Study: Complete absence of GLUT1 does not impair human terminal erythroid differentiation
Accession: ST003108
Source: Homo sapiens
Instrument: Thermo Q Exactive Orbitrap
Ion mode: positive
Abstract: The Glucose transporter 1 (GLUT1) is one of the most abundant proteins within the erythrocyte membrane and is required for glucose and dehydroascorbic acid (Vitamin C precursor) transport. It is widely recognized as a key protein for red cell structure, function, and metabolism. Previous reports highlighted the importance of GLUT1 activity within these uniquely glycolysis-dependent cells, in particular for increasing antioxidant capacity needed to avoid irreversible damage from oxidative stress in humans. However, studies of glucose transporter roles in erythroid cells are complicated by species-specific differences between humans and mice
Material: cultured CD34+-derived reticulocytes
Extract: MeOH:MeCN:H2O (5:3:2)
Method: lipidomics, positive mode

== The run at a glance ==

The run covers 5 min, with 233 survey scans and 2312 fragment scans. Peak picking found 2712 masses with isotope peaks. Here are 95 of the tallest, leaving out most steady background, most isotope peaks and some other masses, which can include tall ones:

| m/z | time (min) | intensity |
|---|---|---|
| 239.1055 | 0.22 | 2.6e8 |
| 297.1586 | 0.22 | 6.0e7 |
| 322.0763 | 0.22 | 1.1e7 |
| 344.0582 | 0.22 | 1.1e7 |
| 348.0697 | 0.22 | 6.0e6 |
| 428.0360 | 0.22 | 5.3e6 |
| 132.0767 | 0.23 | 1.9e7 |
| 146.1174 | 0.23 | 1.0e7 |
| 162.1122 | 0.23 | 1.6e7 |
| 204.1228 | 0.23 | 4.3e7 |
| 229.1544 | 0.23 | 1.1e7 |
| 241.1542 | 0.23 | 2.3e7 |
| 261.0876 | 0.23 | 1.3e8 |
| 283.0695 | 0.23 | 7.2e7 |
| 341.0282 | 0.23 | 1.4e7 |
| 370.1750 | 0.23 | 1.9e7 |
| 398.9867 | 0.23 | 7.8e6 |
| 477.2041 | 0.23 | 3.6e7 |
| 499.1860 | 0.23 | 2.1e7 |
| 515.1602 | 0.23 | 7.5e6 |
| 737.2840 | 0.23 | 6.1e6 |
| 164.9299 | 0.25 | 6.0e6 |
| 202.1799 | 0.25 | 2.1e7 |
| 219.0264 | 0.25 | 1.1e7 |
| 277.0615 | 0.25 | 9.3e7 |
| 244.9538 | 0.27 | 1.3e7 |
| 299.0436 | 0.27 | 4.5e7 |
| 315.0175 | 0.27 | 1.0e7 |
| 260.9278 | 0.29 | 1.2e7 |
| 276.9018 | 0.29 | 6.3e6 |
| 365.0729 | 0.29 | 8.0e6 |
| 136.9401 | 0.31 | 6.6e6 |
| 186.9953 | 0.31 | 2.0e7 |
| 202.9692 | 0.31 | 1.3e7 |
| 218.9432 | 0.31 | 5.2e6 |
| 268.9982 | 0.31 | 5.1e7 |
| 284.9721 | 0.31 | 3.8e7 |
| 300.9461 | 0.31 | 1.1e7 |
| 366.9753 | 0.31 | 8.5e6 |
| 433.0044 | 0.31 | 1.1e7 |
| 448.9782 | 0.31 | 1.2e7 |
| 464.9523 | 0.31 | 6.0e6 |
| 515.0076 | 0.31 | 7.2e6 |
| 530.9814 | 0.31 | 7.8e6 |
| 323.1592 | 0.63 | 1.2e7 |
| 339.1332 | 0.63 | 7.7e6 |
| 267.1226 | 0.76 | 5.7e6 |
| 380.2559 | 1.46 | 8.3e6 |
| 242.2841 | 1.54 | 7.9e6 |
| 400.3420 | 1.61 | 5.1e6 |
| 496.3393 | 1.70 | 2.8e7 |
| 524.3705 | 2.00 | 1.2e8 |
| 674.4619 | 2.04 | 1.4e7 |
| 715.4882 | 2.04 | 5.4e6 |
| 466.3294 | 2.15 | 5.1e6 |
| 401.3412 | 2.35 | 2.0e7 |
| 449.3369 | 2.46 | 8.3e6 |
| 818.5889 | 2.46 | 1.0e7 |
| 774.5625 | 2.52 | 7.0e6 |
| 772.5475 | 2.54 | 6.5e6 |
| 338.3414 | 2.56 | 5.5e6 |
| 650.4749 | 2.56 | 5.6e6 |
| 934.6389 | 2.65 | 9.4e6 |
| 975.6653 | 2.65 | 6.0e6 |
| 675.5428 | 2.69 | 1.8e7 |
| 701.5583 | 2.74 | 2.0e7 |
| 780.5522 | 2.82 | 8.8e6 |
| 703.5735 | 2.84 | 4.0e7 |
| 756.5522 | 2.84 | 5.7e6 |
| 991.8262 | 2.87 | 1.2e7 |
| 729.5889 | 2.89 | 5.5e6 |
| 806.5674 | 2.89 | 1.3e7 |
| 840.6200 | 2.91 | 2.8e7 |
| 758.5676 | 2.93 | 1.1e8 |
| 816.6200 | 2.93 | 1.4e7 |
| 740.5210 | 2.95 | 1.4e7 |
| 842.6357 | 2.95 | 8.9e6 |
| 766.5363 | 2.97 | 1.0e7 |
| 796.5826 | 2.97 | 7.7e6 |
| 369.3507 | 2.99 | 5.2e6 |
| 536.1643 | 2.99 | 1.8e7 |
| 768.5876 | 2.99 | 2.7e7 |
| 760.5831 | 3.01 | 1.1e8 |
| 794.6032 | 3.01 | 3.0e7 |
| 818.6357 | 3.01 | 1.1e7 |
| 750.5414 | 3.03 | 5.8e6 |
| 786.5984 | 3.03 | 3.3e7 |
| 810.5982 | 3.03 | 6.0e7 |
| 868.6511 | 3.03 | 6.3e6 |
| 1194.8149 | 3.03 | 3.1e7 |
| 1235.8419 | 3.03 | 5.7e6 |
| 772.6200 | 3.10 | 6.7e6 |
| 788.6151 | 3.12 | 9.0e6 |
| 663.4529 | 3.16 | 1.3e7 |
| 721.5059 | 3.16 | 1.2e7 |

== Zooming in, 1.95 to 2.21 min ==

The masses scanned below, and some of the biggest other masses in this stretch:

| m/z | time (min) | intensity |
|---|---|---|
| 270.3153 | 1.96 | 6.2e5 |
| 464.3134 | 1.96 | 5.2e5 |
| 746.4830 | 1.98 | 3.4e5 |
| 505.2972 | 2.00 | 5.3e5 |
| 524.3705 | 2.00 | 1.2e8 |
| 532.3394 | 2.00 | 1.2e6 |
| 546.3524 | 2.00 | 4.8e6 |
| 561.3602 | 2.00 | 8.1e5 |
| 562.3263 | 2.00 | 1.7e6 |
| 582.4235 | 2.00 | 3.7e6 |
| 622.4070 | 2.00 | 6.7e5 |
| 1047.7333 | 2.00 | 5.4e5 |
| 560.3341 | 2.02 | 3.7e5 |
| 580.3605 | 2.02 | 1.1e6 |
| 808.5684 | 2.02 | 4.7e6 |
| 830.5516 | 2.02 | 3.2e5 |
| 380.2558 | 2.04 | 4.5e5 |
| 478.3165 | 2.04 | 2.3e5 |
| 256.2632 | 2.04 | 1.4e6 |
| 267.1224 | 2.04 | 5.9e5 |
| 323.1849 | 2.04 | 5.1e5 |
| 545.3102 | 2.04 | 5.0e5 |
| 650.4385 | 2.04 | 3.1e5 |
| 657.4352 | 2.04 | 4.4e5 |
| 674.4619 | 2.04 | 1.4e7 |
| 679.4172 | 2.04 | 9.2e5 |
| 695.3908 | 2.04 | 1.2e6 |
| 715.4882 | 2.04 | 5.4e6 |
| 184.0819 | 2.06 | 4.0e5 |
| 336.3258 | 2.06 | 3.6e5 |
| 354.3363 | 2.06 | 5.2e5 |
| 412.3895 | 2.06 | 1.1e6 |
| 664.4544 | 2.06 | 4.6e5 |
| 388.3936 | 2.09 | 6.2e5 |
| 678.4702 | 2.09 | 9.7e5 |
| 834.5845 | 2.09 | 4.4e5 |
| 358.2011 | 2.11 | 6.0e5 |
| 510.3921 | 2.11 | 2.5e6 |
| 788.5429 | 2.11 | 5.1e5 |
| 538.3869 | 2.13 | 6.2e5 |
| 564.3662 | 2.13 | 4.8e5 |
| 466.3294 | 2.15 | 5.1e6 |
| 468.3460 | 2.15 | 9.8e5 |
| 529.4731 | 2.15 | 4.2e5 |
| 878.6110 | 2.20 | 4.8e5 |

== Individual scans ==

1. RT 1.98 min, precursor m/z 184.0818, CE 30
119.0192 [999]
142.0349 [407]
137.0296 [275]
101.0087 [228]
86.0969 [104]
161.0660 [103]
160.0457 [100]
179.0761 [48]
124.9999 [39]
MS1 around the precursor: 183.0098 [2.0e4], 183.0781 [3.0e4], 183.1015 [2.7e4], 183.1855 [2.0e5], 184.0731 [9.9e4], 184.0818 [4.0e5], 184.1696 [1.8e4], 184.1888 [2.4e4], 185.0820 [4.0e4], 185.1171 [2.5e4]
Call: Probably not a sample metabolite as such: magnesium adduct ion, MgC7H14NO3+. Confidence 0.67.

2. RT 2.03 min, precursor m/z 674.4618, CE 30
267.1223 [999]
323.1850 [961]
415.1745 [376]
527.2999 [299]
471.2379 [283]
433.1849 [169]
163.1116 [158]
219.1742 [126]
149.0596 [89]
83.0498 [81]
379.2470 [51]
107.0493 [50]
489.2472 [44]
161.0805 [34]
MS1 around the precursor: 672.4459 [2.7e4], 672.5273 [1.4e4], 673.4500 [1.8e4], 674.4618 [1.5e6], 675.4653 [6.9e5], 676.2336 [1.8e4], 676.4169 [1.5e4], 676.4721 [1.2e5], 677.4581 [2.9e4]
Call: The ion is C39H64NO8+.

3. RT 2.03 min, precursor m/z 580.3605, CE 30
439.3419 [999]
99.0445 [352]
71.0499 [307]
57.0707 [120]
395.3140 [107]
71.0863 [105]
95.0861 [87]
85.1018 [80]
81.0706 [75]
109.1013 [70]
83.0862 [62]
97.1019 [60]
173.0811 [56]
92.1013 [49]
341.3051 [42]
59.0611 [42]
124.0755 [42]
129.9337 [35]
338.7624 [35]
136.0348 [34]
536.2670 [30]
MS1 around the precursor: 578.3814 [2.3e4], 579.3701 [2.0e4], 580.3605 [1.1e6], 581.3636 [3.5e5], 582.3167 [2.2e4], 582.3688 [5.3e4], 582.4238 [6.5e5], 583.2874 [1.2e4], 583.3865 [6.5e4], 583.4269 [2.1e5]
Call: The ion is C28H55NO9P+. Confidence 1.00. Likely class: Glycerophospholipids.
Peak formulas, by exact mass:
57.0707 = C4H9+
71.0499 = C4H7O+
71.0863 = C5H11+
81.0706 = C6H9+
83.0862 = C6H11+
85.1018 = C6H13+
95.0861 = C7H11+
97.1019 = C7H13+
99.0445 = C5H7O2+
109.1013 = C8H13+
124.0755 = C7H10NO+
173.0811 = C8H13O4+
341.3051 = C21H41O3+
439.3419 = C26H47O5+ loss of C2H8NO4P

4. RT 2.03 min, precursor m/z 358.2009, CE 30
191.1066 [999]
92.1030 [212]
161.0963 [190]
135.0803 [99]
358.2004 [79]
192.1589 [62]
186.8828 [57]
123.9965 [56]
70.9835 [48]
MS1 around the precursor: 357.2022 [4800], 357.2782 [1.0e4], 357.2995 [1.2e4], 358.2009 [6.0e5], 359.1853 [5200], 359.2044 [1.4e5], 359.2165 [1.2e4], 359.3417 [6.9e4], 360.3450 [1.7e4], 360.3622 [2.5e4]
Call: [M+NH4]+ of C21H24O4, probably Bisphenol A diglycidyl ether, CC(C)(c1ccc(OCC2CO2)cc1)c1ccc(OCC2CO2)cc1. Confidence 0.87. Likely class: Benzene and substituted derivatives.
Peak formulas, by exact mass:
135.0803 = C9H11O+
161.0963 = C11H13O+ loss of C10H15NO3
191.1066 = C12H15O2+ loss of C9H13NO2
358.2004 = C21H28NO4+ (precursor)
Candidates for C21H24O4 [M+NH4]+, with the chance of each:
Bisphenol A diglycidyl ether, CC(C)(c1ccc(OCC2CO2)cc1)c1ccc(OCC2CO2)cc1 0.87
other 0.13

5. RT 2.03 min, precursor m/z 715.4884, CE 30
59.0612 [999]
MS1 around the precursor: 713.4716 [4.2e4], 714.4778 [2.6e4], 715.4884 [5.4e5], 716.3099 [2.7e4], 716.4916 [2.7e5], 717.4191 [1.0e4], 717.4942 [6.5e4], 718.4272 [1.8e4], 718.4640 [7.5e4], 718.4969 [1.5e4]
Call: Tentative composition C41H67N2O8+. Another ion of the same compound would help confirm this. Confidence 0.78.
Peak formulas, by exact mass:
59.0612 = C2H7N2+

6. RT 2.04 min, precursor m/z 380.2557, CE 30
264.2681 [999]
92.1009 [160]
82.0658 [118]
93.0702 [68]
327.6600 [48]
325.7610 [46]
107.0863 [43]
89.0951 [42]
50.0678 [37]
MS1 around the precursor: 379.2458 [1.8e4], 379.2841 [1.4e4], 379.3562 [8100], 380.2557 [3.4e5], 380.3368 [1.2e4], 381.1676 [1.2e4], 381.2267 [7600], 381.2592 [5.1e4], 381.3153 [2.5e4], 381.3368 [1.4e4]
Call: The ion is C18H39NO5P+. A better scan would help confirm this.

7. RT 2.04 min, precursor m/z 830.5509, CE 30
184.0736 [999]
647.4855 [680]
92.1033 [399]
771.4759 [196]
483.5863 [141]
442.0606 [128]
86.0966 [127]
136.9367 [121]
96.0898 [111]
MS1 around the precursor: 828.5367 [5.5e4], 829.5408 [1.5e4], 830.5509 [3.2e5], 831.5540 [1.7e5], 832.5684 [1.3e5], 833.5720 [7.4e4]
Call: Tentative composition C42H82NNaO11P+. Confidence 0.86. Likely class: Glycerophospholipids. Another ion of the same compound would help confirm this.
Peak formulas, by exact mass:
86.0966 = C5H12N+
647.4855 = C37H68NaO7+ loss of C5H14NO4P

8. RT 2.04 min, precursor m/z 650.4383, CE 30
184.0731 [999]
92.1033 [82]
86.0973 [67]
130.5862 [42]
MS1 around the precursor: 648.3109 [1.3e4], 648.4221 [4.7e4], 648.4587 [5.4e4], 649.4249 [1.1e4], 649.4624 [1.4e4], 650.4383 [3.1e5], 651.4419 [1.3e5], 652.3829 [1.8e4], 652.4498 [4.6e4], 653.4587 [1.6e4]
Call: Likely the lipid PC 25:1;O (C33H64NO9P, [M+H]+). Confidence 0.77.
Peak formulas, by exact mass:
86.0973 = C5H12N+
184.0731 = C5H15NO4P+

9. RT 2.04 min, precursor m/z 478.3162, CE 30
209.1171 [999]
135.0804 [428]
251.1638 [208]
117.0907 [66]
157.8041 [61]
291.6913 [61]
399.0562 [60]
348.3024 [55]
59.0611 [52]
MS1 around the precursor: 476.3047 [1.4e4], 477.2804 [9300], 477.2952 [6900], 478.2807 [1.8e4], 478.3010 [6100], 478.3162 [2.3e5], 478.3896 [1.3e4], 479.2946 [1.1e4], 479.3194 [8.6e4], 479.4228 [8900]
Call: Tentatively CC(C)OCC(O)COc1ccc(C(C)(C)c2ccc(OCC(O)COC(C)C)cc2)cc1 (C27H40O6, [M+NH4]+). Confidence 0.59. Likely class: Benzene and substituted derivatives.
Peak formulas, by exact mass:
117.0907 = C6H13O2+
135.0804 = C9H11O+
209.1171 = C12H17O3+
Candidates for C27H40O6 [M+NH4]+, with the chance of each:
CC(C)OCC(O)COc1ccc(C(C)(C)c2ccc(OCC(O)COC(C)C)cc2)cc1 0.59
other 0.41

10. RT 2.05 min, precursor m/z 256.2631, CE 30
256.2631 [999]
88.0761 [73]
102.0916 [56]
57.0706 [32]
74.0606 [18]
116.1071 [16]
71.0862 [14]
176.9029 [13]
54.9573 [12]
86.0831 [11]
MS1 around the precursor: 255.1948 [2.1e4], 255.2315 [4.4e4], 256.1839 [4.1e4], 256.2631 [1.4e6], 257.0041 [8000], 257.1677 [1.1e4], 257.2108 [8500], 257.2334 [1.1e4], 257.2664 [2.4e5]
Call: Tentatively Palmitamide, CCCCCCCCCCCCCCCC(N)=O or a related isomer (C16H33NO, [M+H]+). Confidence 0.55. Likely class: Fatty Acyls.
Peak formulas, by exact mass:
57.0706 = C4H9+ loss of C12H25NO
71.0862 = C5H11+ loss of C11H23NO
74.0606 = C3H8NO+ loss of C13H26
88.0761 = C4H10NO+ loss of C12H24
102.0916 = C5H12NO+ loss of C11H22
116.1071 = C6H14NO+ loss of C10H20
256.2631 = C16H34NO+ (precursor)

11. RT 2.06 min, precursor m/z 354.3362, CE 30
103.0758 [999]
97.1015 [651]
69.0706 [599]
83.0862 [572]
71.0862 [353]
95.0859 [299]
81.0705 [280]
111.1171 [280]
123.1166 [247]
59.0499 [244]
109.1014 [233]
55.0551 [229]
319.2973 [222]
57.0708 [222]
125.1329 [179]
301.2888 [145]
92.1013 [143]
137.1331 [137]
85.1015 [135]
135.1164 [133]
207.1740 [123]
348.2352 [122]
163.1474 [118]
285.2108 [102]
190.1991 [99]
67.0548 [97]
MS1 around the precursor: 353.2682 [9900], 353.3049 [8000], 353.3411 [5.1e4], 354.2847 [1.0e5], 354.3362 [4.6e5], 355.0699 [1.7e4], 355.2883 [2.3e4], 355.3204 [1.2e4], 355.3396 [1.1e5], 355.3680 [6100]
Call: The ion is C22H44NO2+. Confidence 0.99.
Peak formulas, by exact mass:
55.0551 = C4H7+
57.0708 = C4H9+
59.0499 = C3H7O+
67.0548 = C5H7+
69.0706 = C5H9+
71.0862 = C5H11+
81.0705 = C6H9+
83.0862 = C6H11+
85.1015 = C6H13+
95.0859 = C7H11+
97.1015 = C7H13+
103.0758 = C5H11O2+
109.1014 = C8H13+
111.1171 = C8H15+
123.1166 = C9H15+
125.1329 = C9H17+
135.1164 = C10H15+
137.1331 = C10H17+
301.2888 = C22H37+ loss of 2 H2O + NH3

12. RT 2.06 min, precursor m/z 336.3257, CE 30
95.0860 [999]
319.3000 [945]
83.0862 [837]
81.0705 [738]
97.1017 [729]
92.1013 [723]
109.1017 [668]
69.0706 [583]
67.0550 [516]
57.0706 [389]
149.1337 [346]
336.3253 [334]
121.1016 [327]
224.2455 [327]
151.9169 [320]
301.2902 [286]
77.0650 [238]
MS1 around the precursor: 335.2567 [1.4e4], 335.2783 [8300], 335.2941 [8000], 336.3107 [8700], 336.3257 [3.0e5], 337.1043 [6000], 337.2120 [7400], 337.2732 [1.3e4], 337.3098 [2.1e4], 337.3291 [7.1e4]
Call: The ion is C22H42NO+. Confidence 0.96.
Peak formulas, by exact mass:
57.0706 = C4H9+
67.0550 = C5H7+
69.0706 = C5H9+
81.0705 = C6H9+
83.0862 = C6H11+
95.0860 = C7H11+
97.1017 = C7H13+
109.1017 = C8H13+
121.1016 = C9H13+
149.1337 = C11H17+ loss of C11H25NO
301.2902 = C22H37+ loss of H2O + NH3
319.3000 = C22H39O+ loss of NH3
336.3253 = C22H42NO+ (precursor)

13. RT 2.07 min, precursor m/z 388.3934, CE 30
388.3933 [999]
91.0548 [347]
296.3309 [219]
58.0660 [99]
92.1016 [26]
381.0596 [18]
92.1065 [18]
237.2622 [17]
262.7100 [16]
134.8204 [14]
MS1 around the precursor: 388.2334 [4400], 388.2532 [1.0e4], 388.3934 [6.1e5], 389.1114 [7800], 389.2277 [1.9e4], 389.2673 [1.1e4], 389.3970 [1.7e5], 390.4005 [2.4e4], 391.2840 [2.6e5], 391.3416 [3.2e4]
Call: N-Benzyldimethylstearyl ammonium, CCCCCCCCCCCCCCCCCC[N+](C)(C)Cc1ccccc1 or a close isomer (C27H50N, [M]+). Confidence 0.96. Likely class: Benzene and substituted derivatives.
Peak formulas, by exact mass:
58.0660 = C3H8N+
91.0548 = C7H7+
296.3309 = C20H42N+ loss of C7H8
388.3933 = C27H50N+ (precursor)

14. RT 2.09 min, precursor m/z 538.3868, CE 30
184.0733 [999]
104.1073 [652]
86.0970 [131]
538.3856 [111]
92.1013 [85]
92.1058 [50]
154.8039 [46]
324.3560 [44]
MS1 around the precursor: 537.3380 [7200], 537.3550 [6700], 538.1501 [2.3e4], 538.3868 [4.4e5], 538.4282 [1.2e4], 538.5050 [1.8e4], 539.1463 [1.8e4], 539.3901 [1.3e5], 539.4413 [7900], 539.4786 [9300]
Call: Fragments are those of a lysophosphatidylcholine. Mass fits LPC 19:0, C27H56NO7P, as [M+H]+.
Peak formulas, by exact mass:
86.0970 = C5H12N+
104.1073 = C5H14NO+
184.0733 = C5H15NO4P+
538.3856 = C27H57NO7P+ (precursor)

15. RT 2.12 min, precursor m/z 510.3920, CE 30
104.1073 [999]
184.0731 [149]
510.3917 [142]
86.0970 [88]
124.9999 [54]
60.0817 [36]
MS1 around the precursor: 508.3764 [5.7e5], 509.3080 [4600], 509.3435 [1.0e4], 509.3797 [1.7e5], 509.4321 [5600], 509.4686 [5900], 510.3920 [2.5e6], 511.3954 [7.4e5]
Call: Lipid LPC O-18:0 (C26H56NO6P, [M+H]+), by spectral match. Compound class: ether lysophosphatidylcholine.
Peak formulas, by exact mass:
60.0817 = C3H10N+
86.0970 = C5H12N+
104.1073 = C5H14NO+
124.9999 = C2H6O4P+
184.0731 = C5H15NO4P+
510.3917 = C26H57NO6P+ (precursor)

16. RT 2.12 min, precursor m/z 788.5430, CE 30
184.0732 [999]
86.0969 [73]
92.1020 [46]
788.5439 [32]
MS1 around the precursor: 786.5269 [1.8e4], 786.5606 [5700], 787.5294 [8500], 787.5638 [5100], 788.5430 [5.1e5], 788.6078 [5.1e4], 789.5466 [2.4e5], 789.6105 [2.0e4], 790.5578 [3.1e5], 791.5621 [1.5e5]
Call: Likely the lipid PS 36:2 (C42H78NO10P, [M+H]+). Confidence 0.83.
Peak formulas, by exact mass:
86.0969 = C5H12N+
184.0732 = C5H15NO4P+
788.5439 = C42H79NO10P+ (precursor)

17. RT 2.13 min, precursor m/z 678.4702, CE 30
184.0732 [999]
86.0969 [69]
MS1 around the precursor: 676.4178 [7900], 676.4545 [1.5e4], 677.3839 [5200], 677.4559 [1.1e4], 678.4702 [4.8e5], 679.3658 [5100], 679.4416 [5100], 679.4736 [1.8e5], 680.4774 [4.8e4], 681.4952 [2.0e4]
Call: The ion is C35H69NO9P+. Confidence 0.98. Likely class: Glycerophospholipids.
Peak formulas, by exact mass:
86.0969 = C5H12N+
184.0732 = C5H15NO4P+

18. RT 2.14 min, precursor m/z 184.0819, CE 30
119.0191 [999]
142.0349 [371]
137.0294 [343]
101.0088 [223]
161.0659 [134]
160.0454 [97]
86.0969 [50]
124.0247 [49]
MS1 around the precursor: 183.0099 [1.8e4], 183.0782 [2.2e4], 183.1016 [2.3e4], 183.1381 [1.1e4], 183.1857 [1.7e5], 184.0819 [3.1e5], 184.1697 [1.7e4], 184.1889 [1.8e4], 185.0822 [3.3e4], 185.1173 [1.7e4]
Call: Probably not a sample metabolite as such: magnesium adduct ion, MgC7H14NO3+. Confidence 0.67.

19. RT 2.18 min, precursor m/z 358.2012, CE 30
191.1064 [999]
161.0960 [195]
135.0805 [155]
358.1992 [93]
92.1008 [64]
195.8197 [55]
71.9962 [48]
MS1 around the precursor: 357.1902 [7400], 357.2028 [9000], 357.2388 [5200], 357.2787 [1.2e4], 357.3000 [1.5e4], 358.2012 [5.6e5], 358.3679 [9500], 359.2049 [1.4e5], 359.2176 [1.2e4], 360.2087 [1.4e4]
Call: [M+NH4]+ of C21H24O4, probably Bisphenol A diglycidyl ether, CC(C)(c1ccc(OCC2CO2)cc1)c1ccc(OCC2CO2)cc1. Confidence 0.89. Likely class: Benzene and substituted derivatives.
Peak formulas, by exact mass:
135.0805 = C9H11O+
161.0960 = C11H13O+ loss of C10H15NO3
191.1064 = C12H15O2+ loss of C9H13NO2
358.1992 = C21H28NO4+ (precursor)
Candidates for C21H24O4 [M+NH4]+, with the chance of each:
Bisphenol A diglycidyl ether, CC(C)(c1ccc(OCC2CO2)cc1)c1ccc(OCC2CO2)cc1 0.89
other 0.11

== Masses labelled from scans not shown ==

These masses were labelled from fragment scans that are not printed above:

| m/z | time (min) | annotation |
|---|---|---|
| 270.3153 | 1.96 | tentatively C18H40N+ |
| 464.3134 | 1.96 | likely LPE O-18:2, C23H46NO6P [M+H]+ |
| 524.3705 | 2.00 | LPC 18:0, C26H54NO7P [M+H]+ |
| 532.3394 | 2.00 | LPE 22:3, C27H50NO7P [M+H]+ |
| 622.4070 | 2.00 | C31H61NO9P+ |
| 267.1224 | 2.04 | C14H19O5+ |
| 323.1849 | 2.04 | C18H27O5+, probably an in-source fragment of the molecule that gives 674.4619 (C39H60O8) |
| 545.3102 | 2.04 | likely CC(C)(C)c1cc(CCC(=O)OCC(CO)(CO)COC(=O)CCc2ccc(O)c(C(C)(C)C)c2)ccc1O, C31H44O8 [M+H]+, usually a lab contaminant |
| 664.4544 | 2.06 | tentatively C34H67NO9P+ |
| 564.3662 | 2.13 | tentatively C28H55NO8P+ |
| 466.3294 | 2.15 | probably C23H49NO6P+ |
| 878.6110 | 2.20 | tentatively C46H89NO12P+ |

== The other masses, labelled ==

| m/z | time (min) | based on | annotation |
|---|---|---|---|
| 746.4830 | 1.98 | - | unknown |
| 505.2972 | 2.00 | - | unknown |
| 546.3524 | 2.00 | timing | probably [M+Na]+ of the molecule that gives 524.3705 (LPC 18:0) |
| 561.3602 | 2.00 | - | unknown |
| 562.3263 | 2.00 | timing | probably [M+K]+ of the molecule that gives 524.3705 (LPC 18:0) |
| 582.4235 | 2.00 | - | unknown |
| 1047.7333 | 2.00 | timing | probably [2M+H]+ of the molecule that gives 524.3705 (LPC 18:0) |
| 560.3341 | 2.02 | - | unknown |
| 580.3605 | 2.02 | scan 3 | C28H55NO9P+ |
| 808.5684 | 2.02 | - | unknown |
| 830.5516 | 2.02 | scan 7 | tentatively C42H82NNaO11P+ |
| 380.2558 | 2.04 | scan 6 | probably C18H39NO5P+ |
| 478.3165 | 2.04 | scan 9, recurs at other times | tentatively CC(C)OCC(O)COc1ccc(C(C)(C)c2ccc(OCC(O)COC(C)C)cc2)cc1, C27H40O6 [M+NH4]+, usually a lab contaminant (perhaps background, or a peak's tail) |
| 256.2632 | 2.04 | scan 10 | tentatively Palmitamide or an isomer, C16H33NO [M+H]+, usually a lab contaminant |
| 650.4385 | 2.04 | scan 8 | likely PC 25:1;O, C33H64NO9P [M+H]+ |
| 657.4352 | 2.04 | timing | probably [M+H]+ of the molecule that gives 674.4619 (C39H60O8) |
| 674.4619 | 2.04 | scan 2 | probably C39H64NO8+, which with 657.4352, 679.4172, 695.3908 and 323.1849 fits [M+NH4]+ of C39H60O8 |
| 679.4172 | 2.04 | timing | probably [M+Na]+ of the molecule that gives 674.4619 (C39H60O8) |
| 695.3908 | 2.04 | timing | probably [M+K]+ of the molecule that gives 674.4619 (C39H60O8) |
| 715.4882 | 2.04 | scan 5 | tentatively C41H67N2O8+ |
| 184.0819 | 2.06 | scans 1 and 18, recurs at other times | probably a magnesium adduct ion (perhaps background, or a peak's tail) |
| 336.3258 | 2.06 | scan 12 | C22H42NO+ |
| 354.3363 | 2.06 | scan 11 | C22H44NO2+ |
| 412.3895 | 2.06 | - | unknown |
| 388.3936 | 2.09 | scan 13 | N-Benzyldimethylstearyl ammonium or an isomer, C27H50N [M]+, usually a lab contaminant |
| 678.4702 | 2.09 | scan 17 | C35H69NO9P+ |
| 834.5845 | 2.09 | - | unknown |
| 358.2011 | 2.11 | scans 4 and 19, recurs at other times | likely Bisphenol A diglycidyl ether, C21H24O4 [M+NH4]+, usually a lab contaminant (perhaps background, or a peak's tail) |
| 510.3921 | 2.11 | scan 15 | putatively LPC O-18:0, C26H56NO6P [M+H]+ |
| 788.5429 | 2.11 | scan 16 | likely PS 36:2, C42H78NO10P [M+H]+ |
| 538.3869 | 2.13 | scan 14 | LPC 19:0, C27H56NO7P [M+H]+ |
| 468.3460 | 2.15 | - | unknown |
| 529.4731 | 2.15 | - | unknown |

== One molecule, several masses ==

- At 2.00 min, 4 masses probably come from one molecule, LPC 18:0 (C26H54NO7P): 524.3705 [M+H]+, 546.3524 [M+Na]+, 562.3263 [M+K]+ and 1047.7333 [2M+H]+.
- At 2.04 min, 5 masses probably come from one molecule, C39H60O8: 674.4619 [M+NH4]+, 657.4352 [M+H]+, 679.4172 [M+Na]+, 695.3908 [M+K]+ and 323.1849 fragment.